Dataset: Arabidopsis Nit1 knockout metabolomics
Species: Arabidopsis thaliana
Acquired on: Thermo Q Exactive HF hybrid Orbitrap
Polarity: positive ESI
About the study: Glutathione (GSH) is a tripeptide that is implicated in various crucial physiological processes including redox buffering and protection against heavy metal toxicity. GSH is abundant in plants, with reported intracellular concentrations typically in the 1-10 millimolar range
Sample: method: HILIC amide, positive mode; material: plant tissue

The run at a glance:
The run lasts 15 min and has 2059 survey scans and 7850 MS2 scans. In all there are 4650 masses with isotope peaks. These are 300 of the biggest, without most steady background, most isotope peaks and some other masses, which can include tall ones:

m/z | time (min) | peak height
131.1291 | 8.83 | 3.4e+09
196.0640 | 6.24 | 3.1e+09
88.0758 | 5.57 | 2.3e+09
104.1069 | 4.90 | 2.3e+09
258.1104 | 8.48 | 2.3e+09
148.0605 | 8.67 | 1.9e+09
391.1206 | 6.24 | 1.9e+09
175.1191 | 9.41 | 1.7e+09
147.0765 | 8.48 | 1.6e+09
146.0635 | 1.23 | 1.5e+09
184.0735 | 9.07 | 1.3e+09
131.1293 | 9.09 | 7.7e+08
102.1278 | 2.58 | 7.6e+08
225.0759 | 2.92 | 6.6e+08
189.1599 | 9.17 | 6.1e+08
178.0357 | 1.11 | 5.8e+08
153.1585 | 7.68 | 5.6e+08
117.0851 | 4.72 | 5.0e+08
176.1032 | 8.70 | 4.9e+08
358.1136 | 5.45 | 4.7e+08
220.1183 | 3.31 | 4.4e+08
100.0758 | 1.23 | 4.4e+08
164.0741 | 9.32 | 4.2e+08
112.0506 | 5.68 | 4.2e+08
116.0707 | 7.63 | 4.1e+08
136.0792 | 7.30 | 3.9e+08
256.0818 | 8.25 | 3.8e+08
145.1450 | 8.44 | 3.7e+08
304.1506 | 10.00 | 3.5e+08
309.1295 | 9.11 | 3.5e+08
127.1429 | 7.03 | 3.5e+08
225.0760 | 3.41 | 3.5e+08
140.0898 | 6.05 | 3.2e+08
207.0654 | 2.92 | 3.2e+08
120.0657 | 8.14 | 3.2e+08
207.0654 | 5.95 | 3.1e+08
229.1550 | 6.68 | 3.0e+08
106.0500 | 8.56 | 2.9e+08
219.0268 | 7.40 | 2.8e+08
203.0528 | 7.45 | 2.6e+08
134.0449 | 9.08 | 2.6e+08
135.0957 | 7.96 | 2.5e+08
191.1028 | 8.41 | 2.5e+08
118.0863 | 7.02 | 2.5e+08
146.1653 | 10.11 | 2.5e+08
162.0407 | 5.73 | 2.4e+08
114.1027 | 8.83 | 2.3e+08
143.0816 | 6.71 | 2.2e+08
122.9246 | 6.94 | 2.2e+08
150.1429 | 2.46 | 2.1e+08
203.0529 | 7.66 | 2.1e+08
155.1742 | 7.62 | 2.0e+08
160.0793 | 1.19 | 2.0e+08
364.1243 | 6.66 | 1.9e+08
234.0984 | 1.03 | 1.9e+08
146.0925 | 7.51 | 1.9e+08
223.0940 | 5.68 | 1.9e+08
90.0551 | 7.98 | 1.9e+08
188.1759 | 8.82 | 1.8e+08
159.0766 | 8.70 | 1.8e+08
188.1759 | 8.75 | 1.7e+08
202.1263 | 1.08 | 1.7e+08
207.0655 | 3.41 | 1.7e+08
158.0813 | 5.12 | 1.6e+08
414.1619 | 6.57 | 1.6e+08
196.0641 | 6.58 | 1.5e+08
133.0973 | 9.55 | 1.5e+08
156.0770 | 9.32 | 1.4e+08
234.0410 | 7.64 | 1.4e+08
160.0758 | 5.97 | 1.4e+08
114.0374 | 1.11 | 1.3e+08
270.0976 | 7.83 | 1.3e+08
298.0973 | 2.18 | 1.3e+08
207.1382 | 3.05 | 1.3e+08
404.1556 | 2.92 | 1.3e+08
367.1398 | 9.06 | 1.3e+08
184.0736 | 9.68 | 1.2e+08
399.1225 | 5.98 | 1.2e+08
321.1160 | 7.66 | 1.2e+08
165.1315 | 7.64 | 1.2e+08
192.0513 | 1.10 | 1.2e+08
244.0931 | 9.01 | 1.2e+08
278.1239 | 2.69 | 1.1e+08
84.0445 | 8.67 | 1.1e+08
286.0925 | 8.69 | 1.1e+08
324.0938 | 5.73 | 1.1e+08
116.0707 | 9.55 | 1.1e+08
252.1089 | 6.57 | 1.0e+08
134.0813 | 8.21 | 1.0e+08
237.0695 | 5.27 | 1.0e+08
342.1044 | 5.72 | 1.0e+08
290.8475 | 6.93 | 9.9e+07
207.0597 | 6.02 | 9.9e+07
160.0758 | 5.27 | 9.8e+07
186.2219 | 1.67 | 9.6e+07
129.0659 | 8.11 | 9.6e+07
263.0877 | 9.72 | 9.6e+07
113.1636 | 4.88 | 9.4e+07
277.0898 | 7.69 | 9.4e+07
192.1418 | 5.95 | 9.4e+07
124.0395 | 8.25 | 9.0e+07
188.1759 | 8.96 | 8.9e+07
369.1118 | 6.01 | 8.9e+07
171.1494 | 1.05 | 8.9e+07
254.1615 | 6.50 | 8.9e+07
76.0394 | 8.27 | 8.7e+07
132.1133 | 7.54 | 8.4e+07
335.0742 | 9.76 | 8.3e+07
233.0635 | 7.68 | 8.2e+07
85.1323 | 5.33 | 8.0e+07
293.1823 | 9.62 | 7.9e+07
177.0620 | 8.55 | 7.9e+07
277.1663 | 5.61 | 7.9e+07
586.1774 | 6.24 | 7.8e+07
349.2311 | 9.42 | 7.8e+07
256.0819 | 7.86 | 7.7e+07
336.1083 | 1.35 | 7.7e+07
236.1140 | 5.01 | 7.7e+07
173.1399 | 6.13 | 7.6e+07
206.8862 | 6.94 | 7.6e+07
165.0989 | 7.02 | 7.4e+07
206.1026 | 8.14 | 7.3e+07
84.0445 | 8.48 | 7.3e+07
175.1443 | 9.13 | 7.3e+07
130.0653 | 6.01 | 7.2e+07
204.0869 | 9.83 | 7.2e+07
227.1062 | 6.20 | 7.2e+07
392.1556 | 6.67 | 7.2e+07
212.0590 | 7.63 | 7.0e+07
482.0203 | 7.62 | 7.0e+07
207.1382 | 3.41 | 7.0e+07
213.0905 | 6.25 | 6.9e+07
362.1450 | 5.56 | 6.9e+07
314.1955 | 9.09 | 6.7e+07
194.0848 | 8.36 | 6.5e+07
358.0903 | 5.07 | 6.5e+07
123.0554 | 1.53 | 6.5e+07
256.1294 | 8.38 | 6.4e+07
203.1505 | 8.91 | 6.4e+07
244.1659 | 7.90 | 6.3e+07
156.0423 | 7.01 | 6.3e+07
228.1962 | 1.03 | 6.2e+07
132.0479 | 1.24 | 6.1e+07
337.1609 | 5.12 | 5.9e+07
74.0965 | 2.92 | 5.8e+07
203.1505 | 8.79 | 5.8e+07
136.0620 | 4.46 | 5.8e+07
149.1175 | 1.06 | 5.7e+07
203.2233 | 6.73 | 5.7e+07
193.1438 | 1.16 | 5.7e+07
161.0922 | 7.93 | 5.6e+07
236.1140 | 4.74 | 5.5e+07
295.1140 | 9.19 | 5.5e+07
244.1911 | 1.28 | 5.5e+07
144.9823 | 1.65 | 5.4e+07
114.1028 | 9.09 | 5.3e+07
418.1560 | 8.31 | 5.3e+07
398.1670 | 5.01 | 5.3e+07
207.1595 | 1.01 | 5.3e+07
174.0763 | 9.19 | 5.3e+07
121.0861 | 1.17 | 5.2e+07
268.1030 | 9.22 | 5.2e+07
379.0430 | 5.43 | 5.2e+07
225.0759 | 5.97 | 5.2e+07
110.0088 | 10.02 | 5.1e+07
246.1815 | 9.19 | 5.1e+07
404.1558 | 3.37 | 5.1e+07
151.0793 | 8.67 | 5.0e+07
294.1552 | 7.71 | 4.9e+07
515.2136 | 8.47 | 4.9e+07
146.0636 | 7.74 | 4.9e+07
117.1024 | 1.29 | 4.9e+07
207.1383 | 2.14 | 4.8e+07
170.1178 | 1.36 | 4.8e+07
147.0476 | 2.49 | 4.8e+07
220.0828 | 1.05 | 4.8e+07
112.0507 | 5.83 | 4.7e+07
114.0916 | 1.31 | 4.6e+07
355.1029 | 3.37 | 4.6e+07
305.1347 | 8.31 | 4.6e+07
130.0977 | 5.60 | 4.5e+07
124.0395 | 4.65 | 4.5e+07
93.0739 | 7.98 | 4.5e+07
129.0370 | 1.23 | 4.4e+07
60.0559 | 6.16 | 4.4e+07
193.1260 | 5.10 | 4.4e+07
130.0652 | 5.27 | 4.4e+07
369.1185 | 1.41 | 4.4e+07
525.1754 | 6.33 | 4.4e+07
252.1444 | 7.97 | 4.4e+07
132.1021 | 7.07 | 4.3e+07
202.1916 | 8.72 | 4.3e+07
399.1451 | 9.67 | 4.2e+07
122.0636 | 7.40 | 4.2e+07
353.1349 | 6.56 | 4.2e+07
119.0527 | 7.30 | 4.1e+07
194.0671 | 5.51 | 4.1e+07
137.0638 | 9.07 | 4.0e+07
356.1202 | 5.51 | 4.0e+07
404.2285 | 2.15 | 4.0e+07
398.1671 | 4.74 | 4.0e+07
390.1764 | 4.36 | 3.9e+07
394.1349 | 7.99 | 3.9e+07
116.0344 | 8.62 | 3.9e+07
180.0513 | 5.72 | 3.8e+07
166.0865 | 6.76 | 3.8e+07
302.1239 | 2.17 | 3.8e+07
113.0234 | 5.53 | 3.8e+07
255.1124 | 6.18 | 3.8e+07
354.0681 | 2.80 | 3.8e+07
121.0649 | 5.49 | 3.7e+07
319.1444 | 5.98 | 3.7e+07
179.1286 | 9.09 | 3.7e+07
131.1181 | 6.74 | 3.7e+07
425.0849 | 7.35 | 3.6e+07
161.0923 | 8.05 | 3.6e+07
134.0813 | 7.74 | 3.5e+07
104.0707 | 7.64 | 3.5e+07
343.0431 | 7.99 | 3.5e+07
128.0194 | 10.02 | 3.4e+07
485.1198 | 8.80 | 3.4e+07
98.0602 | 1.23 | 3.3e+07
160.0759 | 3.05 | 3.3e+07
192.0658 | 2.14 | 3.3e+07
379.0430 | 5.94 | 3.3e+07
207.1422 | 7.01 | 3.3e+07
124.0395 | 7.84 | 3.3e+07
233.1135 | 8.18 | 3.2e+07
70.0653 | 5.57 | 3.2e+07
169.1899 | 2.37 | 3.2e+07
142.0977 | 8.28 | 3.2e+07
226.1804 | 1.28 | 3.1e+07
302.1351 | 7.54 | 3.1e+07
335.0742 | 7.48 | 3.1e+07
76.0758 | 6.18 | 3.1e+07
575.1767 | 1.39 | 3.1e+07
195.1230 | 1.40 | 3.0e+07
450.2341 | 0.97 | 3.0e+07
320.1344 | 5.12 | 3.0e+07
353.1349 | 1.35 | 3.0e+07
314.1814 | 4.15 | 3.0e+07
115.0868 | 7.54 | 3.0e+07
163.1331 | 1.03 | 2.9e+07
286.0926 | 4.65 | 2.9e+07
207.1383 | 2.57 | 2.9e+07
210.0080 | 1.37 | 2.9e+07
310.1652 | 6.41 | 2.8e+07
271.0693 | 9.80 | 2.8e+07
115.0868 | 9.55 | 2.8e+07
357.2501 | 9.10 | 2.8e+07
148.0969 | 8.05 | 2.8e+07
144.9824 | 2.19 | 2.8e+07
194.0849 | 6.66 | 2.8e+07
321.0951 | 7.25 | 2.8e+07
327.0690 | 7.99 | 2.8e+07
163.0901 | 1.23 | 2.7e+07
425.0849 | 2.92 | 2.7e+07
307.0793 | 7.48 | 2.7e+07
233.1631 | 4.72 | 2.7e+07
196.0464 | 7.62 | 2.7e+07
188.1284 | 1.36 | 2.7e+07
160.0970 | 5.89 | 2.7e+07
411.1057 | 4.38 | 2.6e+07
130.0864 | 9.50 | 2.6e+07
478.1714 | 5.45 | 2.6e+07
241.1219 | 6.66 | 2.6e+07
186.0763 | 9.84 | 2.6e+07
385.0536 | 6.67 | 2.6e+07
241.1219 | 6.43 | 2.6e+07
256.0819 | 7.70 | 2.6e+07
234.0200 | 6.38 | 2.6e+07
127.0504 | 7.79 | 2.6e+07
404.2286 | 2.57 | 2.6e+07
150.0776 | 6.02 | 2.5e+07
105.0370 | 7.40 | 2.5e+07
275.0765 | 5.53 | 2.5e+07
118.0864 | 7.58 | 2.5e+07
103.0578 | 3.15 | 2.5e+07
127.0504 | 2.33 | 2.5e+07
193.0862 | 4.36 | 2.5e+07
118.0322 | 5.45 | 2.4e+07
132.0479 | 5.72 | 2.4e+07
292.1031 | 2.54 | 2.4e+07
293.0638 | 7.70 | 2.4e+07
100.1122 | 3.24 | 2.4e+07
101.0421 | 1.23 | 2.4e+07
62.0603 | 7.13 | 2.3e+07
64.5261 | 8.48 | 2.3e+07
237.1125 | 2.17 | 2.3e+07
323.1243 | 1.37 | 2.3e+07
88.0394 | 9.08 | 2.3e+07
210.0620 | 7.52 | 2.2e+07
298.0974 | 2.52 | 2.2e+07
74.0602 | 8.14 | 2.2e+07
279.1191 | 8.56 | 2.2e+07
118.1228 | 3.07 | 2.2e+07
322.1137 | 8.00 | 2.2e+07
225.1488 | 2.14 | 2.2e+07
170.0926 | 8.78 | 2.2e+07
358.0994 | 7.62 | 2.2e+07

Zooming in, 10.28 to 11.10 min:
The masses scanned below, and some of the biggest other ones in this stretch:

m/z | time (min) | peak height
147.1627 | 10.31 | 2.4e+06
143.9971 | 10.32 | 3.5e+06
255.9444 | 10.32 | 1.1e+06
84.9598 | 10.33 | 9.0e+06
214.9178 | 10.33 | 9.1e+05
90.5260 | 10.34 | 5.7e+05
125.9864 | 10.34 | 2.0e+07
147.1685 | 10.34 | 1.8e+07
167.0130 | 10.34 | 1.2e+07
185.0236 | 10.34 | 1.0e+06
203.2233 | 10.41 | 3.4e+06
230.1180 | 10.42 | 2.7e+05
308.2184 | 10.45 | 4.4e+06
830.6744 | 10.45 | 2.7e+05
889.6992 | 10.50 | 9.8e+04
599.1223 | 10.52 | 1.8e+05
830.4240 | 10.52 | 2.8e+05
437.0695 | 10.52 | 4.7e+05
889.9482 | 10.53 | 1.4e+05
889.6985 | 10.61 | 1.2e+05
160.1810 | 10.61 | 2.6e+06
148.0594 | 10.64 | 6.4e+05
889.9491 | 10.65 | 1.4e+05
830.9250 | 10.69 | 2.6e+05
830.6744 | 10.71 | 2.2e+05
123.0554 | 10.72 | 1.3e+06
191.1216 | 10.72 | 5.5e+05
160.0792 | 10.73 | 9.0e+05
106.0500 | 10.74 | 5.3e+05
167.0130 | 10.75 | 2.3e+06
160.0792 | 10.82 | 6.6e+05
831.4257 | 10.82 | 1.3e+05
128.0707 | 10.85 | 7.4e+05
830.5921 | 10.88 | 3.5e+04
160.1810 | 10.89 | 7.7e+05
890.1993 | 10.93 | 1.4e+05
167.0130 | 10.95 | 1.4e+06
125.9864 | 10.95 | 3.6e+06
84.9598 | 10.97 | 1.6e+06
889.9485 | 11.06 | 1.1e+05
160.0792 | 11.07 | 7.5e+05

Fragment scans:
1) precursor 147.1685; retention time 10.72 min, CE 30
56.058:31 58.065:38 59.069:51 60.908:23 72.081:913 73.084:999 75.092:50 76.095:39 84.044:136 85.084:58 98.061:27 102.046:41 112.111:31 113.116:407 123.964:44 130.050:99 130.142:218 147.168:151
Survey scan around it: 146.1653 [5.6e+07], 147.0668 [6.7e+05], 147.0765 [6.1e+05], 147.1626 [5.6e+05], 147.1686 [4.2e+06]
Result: Ion formula C7H20N3+; adduct and structure open. What was isolated is the M+1 isotope of that ion.

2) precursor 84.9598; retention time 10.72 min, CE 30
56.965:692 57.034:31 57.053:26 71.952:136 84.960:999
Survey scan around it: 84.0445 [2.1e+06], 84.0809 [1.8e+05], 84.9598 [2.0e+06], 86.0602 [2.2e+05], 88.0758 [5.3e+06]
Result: Reads as inorganic or metal-containing ion.

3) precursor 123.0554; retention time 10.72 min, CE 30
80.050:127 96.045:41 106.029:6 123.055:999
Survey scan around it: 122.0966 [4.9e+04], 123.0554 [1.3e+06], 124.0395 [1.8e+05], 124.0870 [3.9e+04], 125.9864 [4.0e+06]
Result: [M+H]+ of C6H6N2O, probably Nicotinamide, NC(=O)c1cccnc1. Class: Pyridines and derivatives.
Assigned peaks:
- 123.055 = C6H7N2O+ (precursor)
- 106.029 = C6H4NO+ loss of NH3
- 96.045 = C5H6NO+ loss of HCN
- 80.050 = C5H6N+ loss of HNCO
Possible structures for C6H6N2O [M+H]+ (probability):
- 75% Nicotinamide, NC(=O)c1cccnc1
- 25% other

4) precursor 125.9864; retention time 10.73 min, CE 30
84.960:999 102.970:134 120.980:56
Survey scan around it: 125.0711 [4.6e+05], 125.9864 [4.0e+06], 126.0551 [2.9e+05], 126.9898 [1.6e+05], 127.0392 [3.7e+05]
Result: Reads as calcium adduct ion (CaC3H4NO2+).

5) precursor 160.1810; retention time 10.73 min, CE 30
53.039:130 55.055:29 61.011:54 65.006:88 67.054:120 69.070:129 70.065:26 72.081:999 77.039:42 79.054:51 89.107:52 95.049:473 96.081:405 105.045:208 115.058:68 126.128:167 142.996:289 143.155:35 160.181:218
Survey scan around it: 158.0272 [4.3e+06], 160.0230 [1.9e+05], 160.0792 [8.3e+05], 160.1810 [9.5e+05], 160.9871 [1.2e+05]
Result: Ion formula C8H22N3+; adduct and structure open. The spectrum may be mixed.

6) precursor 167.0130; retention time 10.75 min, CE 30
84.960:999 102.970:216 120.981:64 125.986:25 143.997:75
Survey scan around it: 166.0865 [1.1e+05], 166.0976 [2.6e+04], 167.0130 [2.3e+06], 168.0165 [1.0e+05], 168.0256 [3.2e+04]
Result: Reads as inorganic or metal-containing ion.

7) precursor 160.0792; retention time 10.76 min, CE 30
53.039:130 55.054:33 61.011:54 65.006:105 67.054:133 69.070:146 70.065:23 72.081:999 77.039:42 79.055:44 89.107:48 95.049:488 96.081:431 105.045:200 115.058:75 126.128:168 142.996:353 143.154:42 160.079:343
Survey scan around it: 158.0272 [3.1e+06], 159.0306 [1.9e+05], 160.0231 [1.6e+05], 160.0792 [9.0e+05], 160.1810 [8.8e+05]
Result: [M+H]+ of C7H13NOS, probably 6-methylsulfinylhexanenitrile, C[S+]([O-])CCCCCC#N. The spectrum may be mixed.
Assigned peaks:
- 160.079 = C7H14NOS+ (precursor)
- 115.058 = C6H11S+ loss of CH3NO
- 96.081 = C6H10N+ (piece *CCCCCC#N)
- 95.049 = C6H7O+
- 79.055 = C6H7+
- 77.039 = C6H5+
- 72.081 = C4H10N+ loss of C3H4OS
- 69.070 = C5H9+ loss of C2H5NOS
- 67.054 = C5H7+ loss of C2H7NOS
- 65.006 = CH5OS+ loss of C6H9N
- 61.011 = C2H5S+ loss of C5H9NO
- 53.039 = C4H5+ loss of C3H9NOS
Possible structures for C7H13NOS [M+H]+ (probability):
- 72% 6-methylsulfinylhexanenitrile, C[S+]([O-])CCCCCC#N
- 28% other

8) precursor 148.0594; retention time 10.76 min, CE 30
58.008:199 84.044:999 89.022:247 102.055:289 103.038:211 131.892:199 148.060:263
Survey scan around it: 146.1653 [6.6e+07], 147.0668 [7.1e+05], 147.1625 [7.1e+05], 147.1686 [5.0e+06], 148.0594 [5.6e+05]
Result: Precursor loses CH3NO to 103.038, CH2O2 + H2O to 84.044. Low-mass fragments fit 102.055 C4H8NO2+, 84.044 C4H6NO+. Possible markers: 84.044 (glutamate or glutamine fragment).

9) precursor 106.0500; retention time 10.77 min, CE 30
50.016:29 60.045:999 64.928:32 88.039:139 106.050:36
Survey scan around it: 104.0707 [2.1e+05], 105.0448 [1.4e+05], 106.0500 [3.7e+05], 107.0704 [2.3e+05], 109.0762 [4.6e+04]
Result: [M+H]+ of C3H7NO3; best candidate, uncertain: SERINE, NC(CO)C(=O)O.
Assigned peaks:
- 106.050 = C3H8NO3+ (precursor)
- 88.039 = C3H6NO2+ loss of H2O
- 60.045 = C2H6NO+ loss of CH2O2
Possible structures for C3H7NO3 [M+H]+ (probability):
- 62% SERINE, NC(CO)C(=O)O
- 38% other

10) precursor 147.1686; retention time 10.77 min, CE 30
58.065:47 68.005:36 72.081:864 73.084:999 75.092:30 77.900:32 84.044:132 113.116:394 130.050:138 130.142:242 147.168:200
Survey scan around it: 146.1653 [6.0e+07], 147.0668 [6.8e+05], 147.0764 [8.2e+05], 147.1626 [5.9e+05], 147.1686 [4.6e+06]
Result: Ion formula C7H20N3+; adduct and structure open. What was isolated is the M+1 isotope of that ion.

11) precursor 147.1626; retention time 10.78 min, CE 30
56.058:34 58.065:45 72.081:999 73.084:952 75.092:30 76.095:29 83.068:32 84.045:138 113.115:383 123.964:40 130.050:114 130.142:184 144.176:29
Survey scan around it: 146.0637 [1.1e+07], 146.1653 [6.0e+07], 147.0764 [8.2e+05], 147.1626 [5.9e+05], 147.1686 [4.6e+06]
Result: Low-mass fragments fit 72.081 C4H10N+. The spectrum may be mixed.

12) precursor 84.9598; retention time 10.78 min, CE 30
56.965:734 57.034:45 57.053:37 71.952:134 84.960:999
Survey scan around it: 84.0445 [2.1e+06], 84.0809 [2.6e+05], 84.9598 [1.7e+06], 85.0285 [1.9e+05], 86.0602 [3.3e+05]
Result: Reads as inorganic or metal-containing ion.

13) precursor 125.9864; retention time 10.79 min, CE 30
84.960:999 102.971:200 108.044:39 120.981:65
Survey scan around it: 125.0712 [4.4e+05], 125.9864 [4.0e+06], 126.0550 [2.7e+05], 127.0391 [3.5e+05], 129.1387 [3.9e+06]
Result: Reads as calcium adduct ion (CaC3H4NO2+).

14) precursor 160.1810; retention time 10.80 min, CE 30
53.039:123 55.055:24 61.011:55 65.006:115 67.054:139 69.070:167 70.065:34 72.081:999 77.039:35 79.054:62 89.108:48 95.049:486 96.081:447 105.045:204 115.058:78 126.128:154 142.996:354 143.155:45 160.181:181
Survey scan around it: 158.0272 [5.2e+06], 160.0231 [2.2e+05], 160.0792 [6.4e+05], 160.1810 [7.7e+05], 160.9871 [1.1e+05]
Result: Ion formula C8H22N3+; adduct and structure open. The spectrum may be mixed.

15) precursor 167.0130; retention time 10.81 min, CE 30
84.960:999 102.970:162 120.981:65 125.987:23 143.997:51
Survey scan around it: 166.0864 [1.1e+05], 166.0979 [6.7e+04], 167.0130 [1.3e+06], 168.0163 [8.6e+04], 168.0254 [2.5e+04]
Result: Reads as inorganic or metal-containing ion.

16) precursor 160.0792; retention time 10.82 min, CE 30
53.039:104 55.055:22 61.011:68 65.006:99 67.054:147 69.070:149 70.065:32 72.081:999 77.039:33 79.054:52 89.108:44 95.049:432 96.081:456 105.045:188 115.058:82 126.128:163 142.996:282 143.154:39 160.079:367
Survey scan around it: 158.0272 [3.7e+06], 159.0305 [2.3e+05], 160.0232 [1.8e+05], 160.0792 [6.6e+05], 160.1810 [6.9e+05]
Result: [M+H]+ of C7H13NOS, probably 6-methylsulfinylhexanenitrile, C[S+]([O-])CCCCCC#N. The spectrum may be mixed.
Assigned peaks:
- 160.079 = C7H14NOS+ (precursor)
- 115.058 = C6H11S+ loss of CH3NO
- 96.081 = C6H10N+ (piece *CCCCCC#N)
- 95.049 = C6H7O+
- 79.054 = C6H7+
- 72.081 = C4H10N+ loss of C3H4OS
- 69.070 = C5H9+ loss of C2H5NOS
- 67.054 = C5H7+ loss of C2H7NOS
- 65.006 = CH5OS+ loss of C6H9N
- 61.011 = C2H5S+ loss of C5H9NO
- 53.039 = C4H5+ loss of C3H9NOS
Possible structures for C7H13NOS [M+H]+ (probability):
- 72% 6-methylsulfinylhexanenitrile, C[S+]([O-])CCCCCC#N
- 28% other

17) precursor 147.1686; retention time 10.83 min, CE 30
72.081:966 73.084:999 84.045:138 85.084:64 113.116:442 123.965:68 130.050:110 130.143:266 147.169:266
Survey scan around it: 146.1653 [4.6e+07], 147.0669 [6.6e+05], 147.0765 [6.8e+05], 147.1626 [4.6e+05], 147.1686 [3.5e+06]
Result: Ion formula C7H20N3+; adduct and structure open. What was isolated is the M+1 isotope of that ion.

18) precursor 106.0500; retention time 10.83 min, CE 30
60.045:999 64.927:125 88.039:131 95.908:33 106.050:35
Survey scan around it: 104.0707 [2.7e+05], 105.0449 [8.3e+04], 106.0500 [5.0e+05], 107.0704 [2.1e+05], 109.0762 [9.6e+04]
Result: [M+H]+ of C3H7NO3; best candidate, uncertain: SERINE, NC(CO)C(=O)O.
Assigned peaks:
- 106.050 = C3H8NO3+ (precursor)
- 88.039 = C3H6NO2+ loss of H2O
- 60.045 = C2H6NO+ loss of CH2O2
Possible structures for C3H7NO3 [M+H]+ (probability):
- 62% SERINE, NC(CO)C(=O)O
- 38% other

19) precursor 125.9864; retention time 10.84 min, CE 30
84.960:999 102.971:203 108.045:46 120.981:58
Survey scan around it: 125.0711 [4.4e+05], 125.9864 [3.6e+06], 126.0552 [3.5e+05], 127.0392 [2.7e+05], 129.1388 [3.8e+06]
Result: Reads as calcium adduct ion (CaC3H4NO2+).

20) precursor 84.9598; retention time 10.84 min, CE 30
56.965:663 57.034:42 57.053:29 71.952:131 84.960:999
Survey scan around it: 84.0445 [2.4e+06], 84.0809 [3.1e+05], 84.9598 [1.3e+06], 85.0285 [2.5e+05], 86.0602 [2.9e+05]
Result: Reads as inorganic or metal-containing ion. This scan alone may not settle the call.

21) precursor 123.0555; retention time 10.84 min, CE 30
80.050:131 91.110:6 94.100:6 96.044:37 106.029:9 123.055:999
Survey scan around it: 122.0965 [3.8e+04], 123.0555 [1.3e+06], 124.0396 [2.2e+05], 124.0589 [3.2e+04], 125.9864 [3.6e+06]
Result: [M+H]+ of C6H6N2O, probably Nicotinamide, NC(=O)c1cccnc1. Class: Pyridines and derivatives.
Assigned peaks:
- 123.055 = C6H7N2O+ (precursor)
- 106.029 = C6H4NO+ loss of NH3
- 96.044 = C5H6NO+ loss of HCN
- 80.050 = C5H6N+ loss of HNCO
Possible structures for C6H6N2O [M+H]+ (probability):
- 75% Nicotinamide, NC(=O)c1cccnc1
- 25% other

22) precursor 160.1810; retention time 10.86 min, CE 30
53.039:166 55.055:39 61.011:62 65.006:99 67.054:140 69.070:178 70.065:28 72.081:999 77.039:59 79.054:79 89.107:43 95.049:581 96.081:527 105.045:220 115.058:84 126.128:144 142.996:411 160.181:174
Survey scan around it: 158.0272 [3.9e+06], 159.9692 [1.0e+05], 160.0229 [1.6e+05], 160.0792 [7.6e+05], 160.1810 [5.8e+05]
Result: Ion formula C8H22N3+; adduct and structure open. The spectrum may be mixed.

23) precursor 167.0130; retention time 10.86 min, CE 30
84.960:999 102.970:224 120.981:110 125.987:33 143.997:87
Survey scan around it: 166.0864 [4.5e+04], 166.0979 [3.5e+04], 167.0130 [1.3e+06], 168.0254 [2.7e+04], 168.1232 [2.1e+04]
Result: Reads as inorganic or metal-containing ion.

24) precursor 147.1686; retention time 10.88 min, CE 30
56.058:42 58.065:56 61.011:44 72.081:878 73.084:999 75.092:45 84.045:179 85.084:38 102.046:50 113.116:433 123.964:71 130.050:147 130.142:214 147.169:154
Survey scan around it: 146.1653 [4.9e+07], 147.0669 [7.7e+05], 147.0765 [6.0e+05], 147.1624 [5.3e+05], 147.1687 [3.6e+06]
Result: Ion formula C7H20N3+; adduct and structure open. What was isolated is the M+1 isotope of that ion.

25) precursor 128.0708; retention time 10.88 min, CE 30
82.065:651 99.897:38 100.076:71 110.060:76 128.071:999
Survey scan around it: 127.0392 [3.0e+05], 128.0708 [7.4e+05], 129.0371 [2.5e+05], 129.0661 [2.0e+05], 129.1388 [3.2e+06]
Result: Likely formula C6H9NO2 ([M+H]+, ion C6H10NO2+). Class: Carboxylic acids and derivatives.
Assigned peaks:
- 128.071 = C6H10NO2+ (precursor)
- 110.060 = C6H8NO+ loss of H2O
- 100.076 = C5H10NO+ loss of CO
- 82.065 = C5H8N+ loss of CH2O2

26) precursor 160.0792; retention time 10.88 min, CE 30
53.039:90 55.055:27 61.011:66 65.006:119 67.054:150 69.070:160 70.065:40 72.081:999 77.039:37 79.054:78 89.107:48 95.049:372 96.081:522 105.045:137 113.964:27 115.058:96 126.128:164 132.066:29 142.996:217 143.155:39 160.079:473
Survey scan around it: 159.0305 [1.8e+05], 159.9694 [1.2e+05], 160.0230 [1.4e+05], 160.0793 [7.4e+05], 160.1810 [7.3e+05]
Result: [M+H]+ of C7H13NOS, probably 6-methylsulfinylhexanenitrile, C[S+]([O-])CCCCCC#N. The spectrum may be mixed.
Assigned peaks:
- 160.079 = C7H14NOS+ (precursor)
- 115.058 = C6H11S+ loss of CH3NO
- 96.081 = C6H10N+ (piece *CCCCCC#N)
- 95.049 = C6H7O+
- 79.054 = C6H7+
- 72.081 = C4H10N+ loss of C3H4OS
- 69.070 = C5H9+ loss of C2H5NOS
- 67.054 = C5H7+ loss of C2H7NOS
- 65.006 = CH5OS+ loss of C6H9N
- 61.011 = C2H5S+ loss of C5H9NO
- 53.039 = C4H5+ loss of C3H9NOS
Possible structures for C7H13NOS [M+H]+ (probability):
- 72% 6-methylsulfinylhexanenitrile, C[S+]([O-])CCCCCC#N
- 28% other

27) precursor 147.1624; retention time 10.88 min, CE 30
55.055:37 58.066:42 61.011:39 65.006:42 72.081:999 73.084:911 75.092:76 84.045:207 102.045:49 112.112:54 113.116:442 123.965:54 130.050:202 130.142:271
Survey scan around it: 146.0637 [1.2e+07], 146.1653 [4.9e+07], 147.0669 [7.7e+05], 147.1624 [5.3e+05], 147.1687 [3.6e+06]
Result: Low-mass fragments fit 72.081 C4H10N+. The spectrum may be mixed.

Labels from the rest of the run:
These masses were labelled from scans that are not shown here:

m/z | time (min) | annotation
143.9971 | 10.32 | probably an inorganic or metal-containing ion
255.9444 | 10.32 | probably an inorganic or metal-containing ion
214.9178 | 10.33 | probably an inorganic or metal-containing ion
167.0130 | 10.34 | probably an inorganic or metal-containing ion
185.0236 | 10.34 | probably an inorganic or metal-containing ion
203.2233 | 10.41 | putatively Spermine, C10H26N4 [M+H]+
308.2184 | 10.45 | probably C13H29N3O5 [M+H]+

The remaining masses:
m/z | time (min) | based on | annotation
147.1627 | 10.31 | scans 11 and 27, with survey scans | probably an isotope peak of 146.1653
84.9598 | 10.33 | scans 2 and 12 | probably an inorganic or metal-containing ion
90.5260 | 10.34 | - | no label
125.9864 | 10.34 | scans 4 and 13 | probably a calcium adduct ion
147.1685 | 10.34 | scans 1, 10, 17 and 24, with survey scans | probably an isotope peak of 146.1653
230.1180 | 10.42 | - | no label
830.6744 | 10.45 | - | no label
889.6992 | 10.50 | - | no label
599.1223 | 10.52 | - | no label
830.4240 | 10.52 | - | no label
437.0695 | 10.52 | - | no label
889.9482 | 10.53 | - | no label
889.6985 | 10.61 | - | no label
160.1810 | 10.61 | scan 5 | probably C8H22N3+ (the spectrum may be mixed)
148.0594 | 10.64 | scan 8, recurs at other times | no label (perhaps background, or a peak's tail)
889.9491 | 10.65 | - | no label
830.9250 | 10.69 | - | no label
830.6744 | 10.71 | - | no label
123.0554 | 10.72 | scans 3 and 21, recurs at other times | likely Nicotinamide, C6H6N2O [M+H]+ (perhaps background, or a peak's tail)
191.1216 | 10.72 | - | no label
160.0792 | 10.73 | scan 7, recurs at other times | likely 6-methylsulfinylhexanenitrile, C7H13NOS [M+H]+ (the spectrum may be mixed) (perhaps background, or a peak's tail)
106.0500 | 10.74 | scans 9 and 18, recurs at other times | tentatively SERINE, C3H7NO3 [M+H]+ (perhaps background, or a peak's tail)
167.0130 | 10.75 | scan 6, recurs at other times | probably an inorganic or metal-containing ion (perhaps background, or a peak's tail)
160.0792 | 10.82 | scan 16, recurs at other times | likely 6-methylsulfinylhexanenitrile, C7H13NOS [M+H]+ (the spectrum may be mixed) (perhaps background, or a peak's tail)
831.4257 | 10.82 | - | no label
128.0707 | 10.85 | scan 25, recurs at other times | probably C6H9NO2 [M+H]+ (perhaps background, or a peak's tail)
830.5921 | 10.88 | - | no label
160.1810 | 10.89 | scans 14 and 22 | probably C8H22N3+ (the spectrum may be mixed)
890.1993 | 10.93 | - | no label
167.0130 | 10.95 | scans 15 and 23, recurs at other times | probably an inorganic or metal-containing ion (perhaps background, or a peak's tail)
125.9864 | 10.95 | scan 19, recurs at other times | probably a calcium adduct ion (perhaps background, or a peak's tail)
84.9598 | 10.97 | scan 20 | probably an inorganic or metal-containing ion
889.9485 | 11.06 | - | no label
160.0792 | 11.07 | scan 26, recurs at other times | likely 6-methylsulfinylhexanenitrile, C7H13NOS [M+H]+ (the spectrum may be mixed) (perhaps background, or a peak's tail)